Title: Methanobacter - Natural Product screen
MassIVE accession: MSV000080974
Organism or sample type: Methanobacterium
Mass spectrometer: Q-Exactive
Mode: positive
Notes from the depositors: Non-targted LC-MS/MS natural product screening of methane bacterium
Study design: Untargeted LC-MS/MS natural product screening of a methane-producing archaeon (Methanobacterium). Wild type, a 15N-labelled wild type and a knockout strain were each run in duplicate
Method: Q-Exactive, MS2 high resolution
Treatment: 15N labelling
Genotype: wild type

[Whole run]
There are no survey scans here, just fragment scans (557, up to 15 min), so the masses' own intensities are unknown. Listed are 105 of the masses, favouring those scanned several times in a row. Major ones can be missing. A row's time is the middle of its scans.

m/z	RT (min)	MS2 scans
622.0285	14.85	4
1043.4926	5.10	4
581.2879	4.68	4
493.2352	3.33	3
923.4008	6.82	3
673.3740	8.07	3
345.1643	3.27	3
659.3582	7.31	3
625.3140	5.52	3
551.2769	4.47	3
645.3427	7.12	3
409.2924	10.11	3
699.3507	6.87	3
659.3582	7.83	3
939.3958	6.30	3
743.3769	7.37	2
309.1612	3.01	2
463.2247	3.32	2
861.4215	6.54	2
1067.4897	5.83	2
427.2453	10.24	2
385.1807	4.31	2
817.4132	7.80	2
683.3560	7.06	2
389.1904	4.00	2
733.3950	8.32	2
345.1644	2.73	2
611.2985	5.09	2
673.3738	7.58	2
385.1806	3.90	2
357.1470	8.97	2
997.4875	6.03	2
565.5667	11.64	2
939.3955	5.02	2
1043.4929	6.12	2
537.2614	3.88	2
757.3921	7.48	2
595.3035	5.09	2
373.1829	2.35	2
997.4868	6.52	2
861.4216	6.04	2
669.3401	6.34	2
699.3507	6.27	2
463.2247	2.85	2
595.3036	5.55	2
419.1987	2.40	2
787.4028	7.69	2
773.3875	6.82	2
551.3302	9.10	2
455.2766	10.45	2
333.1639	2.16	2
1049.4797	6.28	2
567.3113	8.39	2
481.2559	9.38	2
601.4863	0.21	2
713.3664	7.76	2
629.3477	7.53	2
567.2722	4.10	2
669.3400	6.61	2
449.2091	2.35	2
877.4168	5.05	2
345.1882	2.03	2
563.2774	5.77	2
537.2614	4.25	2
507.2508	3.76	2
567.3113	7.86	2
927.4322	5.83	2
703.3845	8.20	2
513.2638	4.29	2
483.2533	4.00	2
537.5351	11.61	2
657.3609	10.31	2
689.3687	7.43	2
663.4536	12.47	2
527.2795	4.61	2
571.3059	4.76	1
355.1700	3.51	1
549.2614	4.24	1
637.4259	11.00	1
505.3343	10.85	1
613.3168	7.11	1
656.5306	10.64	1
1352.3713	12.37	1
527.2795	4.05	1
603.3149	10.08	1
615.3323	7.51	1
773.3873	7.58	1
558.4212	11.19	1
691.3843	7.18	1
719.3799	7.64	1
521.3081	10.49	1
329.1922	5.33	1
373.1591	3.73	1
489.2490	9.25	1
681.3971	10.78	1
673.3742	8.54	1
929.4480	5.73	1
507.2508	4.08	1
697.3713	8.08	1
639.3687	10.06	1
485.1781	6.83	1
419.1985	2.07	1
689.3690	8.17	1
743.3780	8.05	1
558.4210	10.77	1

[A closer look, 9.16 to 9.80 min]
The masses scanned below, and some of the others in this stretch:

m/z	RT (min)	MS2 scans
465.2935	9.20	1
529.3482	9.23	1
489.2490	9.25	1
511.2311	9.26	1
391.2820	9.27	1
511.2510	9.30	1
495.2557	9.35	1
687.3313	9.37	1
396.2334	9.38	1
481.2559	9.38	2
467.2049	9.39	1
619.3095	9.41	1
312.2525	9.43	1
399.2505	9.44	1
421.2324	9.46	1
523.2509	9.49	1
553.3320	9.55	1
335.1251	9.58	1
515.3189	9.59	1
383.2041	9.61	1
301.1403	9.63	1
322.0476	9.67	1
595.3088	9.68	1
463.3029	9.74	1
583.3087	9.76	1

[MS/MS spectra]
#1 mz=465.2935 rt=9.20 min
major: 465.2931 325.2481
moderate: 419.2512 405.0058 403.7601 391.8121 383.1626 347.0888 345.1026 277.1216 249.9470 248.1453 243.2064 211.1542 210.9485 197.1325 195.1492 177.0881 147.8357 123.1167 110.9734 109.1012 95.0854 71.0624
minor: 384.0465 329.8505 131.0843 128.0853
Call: Precursor loses C2H6O to 419.2512. Fragments with one fitting formula: 123.1167 C9H15+, 109.1012 C8H13+, 95.0854 C7H11+.

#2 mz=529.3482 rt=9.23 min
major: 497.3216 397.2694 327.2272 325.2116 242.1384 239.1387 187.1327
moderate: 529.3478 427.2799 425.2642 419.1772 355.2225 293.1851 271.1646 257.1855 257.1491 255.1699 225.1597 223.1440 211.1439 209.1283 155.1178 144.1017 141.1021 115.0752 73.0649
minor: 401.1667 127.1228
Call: Tentative composition C27H49N2O8+.
Peaks:
  73.0649 C4H9O+
  115.0752 C6H11O2+
  127.1228 C7H15N2+
  141.1021 C7H13N2O+
  144.1017 C7H14NO2+
  155.1178 C8H15N2O+
  187.1327 C10H19O3+
  209.1283 C11H17N2O2+
  211.1439 C11H19N2O2+
  223.1440 C12H19N2O2+
  225.1597 C12H21N2O2+
  239.1387 C12H19N2O3+
  242.1384 C12H20NO4+
  255.1699 C13H23N2O3+
  257.1491 C12H21N2O4+
  257.1855 C13H25N2O3+
  271.1646 C13H23N2O4+
  293.1851 C16H25N2O3+
  325.2116 C17H29N2O4+
  327.2272 C17H31N2O4+
  355.2225 C18H31N2O5+
  397.2694 C21H37N2O5+
  425.2642 C22H37N2O6+
  427.2799 C22H39N2O6+
  497.3216 C26H45N2O7+ (loss of CH4O)
  529.3478 C27H49N2O8+ precursor

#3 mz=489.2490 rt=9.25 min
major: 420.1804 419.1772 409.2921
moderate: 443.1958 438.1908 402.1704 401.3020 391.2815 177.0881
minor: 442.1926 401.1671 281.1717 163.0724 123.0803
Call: Tentative composition C22H42NaO8S+.
Peaks:
  123.0803 C8H11O+
  163.0724 C8H12NaO2+
  281.1717 C14H26NaO4+
  391.2815 C22H40NaO4+ (loss of H2O4S)
  409.2921 C22H42NaO5+ (loss of SO3)

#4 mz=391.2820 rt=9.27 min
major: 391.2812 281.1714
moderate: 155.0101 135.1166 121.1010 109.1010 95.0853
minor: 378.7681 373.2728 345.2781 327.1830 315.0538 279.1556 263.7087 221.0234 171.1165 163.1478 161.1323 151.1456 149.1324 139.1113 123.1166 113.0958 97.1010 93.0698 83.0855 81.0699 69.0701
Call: C22H40NaO4+; most likely C22H40O4 as [M+Na]+. No structure assigned.
Peaks:
  69.0701 C5H9+
  81.0699 C6H9+
  83.0855 C6H11+
  93.0698 C7H9+
  95.0853 C7H11+
  97.1010 C7H13+
  109.1010 C8H13+
  113.0958 C7H13O+
  121.1010 C9H13+
  123.1166 C9H15+
  135.1166 C10H15+
  139.1113 C9H15O+
  149.1324 C11H17+
  161.1323 C12H17+
  163.1478 C12H19+
  171.1165 C13H15+
  279.1556 C14H24NaO4+
  281.1714 C14H26NaO4+
  345.2781 C21H38NaO2+ (loss of CH2O2)
  373.2728 C22H38NaO3+ (loss of H2O)
  391.2812 C22H40NaO4+ precursor

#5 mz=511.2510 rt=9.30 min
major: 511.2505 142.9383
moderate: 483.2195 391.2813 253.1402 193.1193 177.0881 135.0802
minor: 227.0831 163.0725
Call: Tentative composition C24H40NaO10+.
Peaks:
  135.0802 C9H11O+
  163.0725 C8H12NaO2+
  193.1193 C10H18NaO2+
  253.1402 C12H22NaO4+
  483.2195 C22H36NaO10+ (loss of C2H4)
  511.2505 C24H40NaO10+ precursor

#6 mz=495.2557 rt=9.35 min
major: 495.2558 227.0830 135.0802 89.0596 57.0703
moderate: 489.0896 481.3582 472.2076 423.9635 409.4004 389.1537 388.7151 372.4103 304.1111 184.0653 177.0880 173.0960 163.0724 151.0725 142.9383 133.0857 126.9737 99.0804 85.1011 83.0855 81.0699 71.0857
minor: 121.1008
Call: Formula candidates: C24H40NaO9+ 0.14. Fragments with one fitting formula: 89.0596 C4H9O2+, 85.1011 C6H13+, 83.0855 C6H11+, 81.0699 C6H9+, 71.0857 C5H11+, 57.0703 C4H9+.

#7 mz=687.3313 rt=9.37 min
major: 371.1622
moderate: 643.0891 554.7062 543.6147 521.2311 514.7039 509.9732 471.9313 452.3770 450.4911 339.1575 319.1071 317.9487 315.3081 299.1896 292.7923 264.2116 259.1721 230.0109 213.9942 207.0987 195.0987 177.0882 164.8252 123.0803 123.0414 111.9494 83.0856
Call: Fragments with one fitting formula: 83.0856 C6H11+.

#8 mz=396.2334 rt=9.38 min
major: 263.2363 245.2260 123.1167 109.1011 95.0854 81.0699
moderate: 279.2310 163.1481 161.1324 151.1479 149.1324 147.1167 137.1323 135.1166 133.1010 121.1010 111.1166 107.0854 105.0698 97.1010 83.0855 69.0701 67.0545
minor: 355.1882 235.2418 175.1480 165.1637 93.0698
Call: Fragments with one fitting formula: 163.1481 C12H19+, 161.1324 C12H17+, 151.1479 C11H19+, 149.1324 C11H17+, 147.1167 C11H15+, 137.1323 C10H17+, 135.1166 C10H15+, 133.1010 C10H13+, 123.1167 C9H15+, 121.1010 C9H13+, 111.1166 C8H15+, 109.1011 C8H13+, 107.0854 C8H11+, 105.0698 C8H9+, 97.1010 C7H13+, 95.0854 C7H11+, 83.0855 C6H11+, 81.0699 C6H9+, 69.0701 C5H9+, 67.0545 C5H7+.

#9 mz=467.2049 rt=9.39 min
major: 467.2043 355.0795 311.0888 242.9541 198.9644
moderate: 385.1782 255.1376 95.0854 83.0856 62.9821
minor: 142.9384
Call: Fragments with one fitting formula: 95.0854 C7H11+, 83.0856 C6H11+.

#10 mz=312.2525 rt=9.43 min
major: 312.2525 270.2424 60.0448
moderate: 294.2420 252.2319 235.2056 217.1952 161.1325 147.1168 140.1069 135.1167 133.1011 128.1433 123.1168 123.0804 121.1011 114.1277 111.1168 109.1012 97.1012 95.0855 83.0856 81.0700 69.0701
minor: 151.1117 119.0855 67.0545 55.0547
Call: Ion formula C18H34NO3+; adduct and structure open.
Peaks:
  55.0547 C4H7+
  60.0448 C2H6NO+
  67.0545 C5H7+
  69.0701 C5H9+
  81.0700 C6H9+
  83.0856 C6H11+
  95.0855 C7H11+
  97.1012 C7H13+
  109.1012 C8H13+
  111.1168 C8H15+
  114.1277 C7H16N+
  119.0855 C9H11+
  121.1011 C9H13+
  123.0804 C8H11O+
  123.1168 C9H15+
  128.1433 C8H18N+
  133.1011 C10H13+
  135.1167 C10H15+
  140.1069 C8H14NO+
  147.1168 C11H15+
  151.1117 C10H15O+
  161.1325 C12H17+
  217.1952 C16H25+
  235.2056 C16H27O+ (loss of C2H7NO2)
  252.2319 C16H30NO+ (loss of C2H4O2)
  270.2424 C16H32NO2+ (loss of C2H2O)
  294.2420 C18H32NO2+ (loss of H2O)
  312.2525 C18H34NO3+ precursor

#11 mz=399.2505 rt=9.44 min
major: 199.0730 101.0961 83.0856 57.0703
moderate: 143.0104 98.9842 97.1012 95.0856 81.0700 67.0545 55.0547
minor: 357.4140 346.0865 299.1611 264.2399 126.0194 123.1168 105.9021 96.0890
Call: [M+H]+ of C18H39O7P. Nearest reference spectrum Tri(butoxyethyl)phosphate, C(COP(=O)(OCCOCCCC)OCCOCCCC)OCCCC; the fit is partial, so an isomer is as likely. Belongs to Organic acids and derivatives / Organic phosphoric acids and derivatives.
Peaks:
  55.0547 C4H7+
  57.0703 C4H9+
  83.0856 C6H11+
  98.9842 H4O4P+
  101.0961 C6H13O+
  143.0104 C2H8O5P+
  199.0730 C6H16O5P+
  299.1611 C12H28O6P+

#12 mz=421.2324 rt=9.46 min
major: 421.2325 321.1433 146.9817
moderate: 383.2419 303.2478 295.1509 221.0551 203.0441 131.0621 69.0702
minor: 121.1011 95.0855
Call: Appears at about the same time as scan 11, and the two masses fit one molecule, C18H39O7P, as [M+H]+ there and [M+Na]+ here. The ion is then C18H39NaO7P+.
Chance of each structure for C18H39O7P [M+Na]+:
  Tri(butoxyethyl)phosphate, CCCCOCCOP(=O)(OCCOCCCC)OCCOCCCC (16%)
  not listed (84%)
Peaks:
  69.0702 C5H9+
  95.0855 C7H11+
  121.1011 C9H13+
  146.9817 C2H5NaO4P+
  203.0441 C6H13NaO4P+
  221.0551 C6H15NaO5P+
  321.1433 C12H27NaO6P+
  421.2325 C18H39NaO7P+ precursor

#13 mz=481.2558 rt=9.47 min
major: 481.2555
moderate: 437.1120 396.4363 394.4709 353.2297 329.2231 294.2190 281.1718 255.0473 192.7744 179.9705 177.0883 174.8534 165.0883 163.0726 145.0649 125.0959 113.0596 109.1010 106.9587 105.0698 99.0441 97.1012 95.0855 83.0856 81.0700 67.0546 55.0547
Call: Fragments with one fitting formula: 109.1010 C8H13+, 105.0698 C8H9+, 97.1012 C7H13+, 95.0855 C7H11+, 83.0856 C6H11+, 81.0700 C6H9+, 67.0546 C5H7+, 55.0547 C4H7+.

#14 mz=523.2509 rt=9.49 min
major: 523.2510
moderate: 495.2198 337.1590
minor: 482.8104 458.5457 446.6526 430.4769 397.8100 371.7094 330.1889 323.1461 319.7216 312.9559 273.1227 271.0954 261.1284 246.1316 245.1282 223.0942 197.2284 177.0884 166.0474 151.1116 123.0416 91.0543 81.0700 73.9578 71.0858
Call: Precursor loses C2H4 to 495.2198. Fragments with one fitting formula: 91.0543 C7H7+, 81.0700 C6H9+, 71.0858 C5H11+.

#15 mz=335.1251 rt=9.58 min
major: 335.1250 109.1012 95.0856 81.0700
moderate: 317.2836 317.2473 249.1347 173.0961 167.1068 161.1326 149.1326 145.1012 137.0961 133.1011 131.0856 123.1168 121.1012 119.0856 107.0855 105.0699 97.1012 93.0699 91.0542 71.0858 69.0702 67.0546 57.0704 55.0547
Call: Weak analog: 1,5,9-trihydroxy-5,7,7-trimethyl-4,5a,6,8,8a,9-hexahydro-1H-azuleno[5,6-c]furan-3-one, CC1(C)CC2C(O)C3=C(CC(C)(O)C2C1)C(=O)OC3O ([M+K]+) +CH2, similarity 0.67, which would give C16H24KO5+. Formula candidates: C14H24O7P+ 0.37; C21H19O4+ 0.17. Fragments with one fitting formula: 161.1326 C12H17+, 149.1326 C11H17+, 145.1012 C11H13+, 133.1011 C10H13+, 131.0856 C10H11+, 123.1168 C9H15+, 121.1012 C9H13+, 119.0856 C9H11+, 109.1012 C8H13+, 107.0855 C8H11+, 105.0699 C8H9+, 97.1012 C7H13+, 95.0856 C7H11+, 93.0699 C7H9+, 91.0542 C7H7+, 81.0700 C6H9+, 71.0858 C5H11+, 69.0702 C5H9+, 67.0546 C5H7+, 57.0704 C4H9+, 55.0547 C4H7+.

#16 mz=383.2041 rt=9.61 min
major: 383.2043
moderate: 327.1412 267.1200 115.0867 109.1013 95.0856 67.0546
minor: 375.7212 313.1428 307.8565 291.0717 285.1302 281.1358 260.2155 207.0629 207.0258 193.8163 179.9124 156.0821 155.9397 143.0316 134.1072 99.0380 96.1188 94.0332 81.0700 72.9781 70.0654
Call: Tentative composition C18H32NaO7+.
Peaks:
  67.0546 C5H7+
  81.0700 C6H9+
  95.0856 C7H11+
  109.1013 C8H13+
  143.0316 C4H8NaO4+
  207.0629 C9H12NaO4+
  267.1200 C12H20NaO5+
  281.1358 C13H22NaO5+
  285.1302 C12H22NaO6+ (loss of C6H10O)
  327.1412 C14H24NaO7+ (loss of C4H8)
  383.2043 C18H32NaO7+ precursor

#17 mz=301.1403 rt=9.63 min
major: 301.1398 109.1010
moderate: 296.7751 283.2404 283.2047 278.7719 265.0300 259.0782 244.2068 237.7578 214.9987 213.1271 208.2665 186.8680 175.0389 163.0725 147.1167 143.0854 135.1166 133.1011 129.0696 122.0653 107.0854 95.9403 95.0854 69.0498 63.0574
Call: Tentative composition C16H22NaO4+.
Peaks:
  95.0854 C7H11+
  107.0854 C8H11+
  109.1010 C8H13+
  129.0696 C10H9+
  133.1011 C10H13+
  135.1166 C10H15+
  143.0854 C11H11+
  147.1167 C11H15+
  163.0725 C8H12NaO2+
  175.0389 C10H7O3+
  213.1271 C15H17O+
  301.1398 C16H22NaO4+ precursor

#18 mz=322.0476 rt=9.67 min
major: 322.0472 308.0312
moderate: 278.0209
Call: Formula candidates: C14H13NO6P+ 0.09.

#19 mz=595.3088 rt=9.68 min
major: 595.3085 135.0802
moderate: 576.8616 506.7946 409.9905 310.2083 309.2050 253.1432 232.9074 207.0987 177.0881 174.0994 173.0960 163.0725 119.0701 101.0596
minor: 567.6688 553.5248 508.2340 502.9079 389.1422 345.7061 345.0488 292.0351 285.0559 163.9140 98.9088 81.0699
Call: Fragments with one fitting formula: 119.0701 C5H11O3+, 81.0699 C6H9+.

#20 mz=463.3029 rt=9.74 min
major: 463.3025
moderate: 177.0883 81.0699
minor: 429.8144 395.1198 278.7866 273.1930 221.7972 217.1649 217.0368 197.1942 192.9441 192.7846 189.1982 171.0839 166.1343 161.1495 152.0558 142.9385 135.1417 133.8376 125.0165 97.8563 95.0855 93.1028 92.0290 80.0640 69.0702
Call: Fragments with one fitting formula: 95.0855 C7H11+, 81.0699 C6H9+, 69.0702 C5H9+.

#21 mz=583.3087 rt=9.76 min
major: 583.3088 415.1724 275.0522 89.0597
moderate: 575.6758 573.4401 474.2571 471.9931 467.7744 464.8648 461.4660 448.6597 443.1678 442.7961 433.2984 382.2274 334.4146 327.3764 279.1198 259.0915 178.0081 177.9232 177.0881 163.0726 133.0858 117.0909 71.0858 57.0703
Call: Fragments with one fitting formula: 89.0597 C4H9O2+, 71.0858 C5H11+, 57.0703 C4H9+.

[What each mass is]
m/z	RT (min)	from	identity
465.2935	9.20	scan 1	unknown
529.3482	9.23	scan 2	tentatively C27H49N2O8+
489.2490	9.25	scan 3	tentatively C22H42NaO8S+
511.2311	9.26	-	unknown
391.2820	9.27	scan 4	probably C22H40O4 [M+Na]+
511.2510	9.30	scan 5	tentatively C24H40NaO10+
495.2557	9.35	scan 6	unknown
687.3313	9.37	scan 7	unknown
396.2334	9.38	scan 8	unknown
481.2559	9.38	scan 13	unknown
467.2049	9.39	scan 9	unknown
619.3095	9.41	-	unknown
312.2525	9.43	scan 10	C18H34NO3+
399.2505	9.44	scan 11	tentatively Tri(butoxyethyl)phosphate or an isomer, C18H39O7P [M+H]+, usually a lab contaminant
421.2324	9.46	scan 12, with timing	probably [M+Na]+ of the molecule that gives 399.2505 (tentatively Tri(butoxyethyl)phosphate or an isomer), usually a lab contaminant
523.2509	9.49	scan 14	unknown
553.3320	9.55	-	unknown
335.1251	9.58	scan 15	unknown
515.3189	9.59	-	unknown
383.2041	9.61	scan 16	tentatively C18H32NaO7+
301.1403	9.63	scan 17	tentatively C16H22NaO4+
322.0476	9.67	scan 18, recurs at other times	unknown (perhaps background, or a peak's tail)
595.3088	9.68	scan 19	unknown
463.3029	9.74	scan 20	unknown
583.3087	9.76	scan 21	unknown

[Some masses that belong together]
- At 9.44 min, 2 masses probably come from one molecule, tentatively Tri(butoxyethyl)phosphate or an isomer (C18H39O7P), usually a lab contaminant: 399.2505 [M+H]+ and 421.2324 [M+Na]+.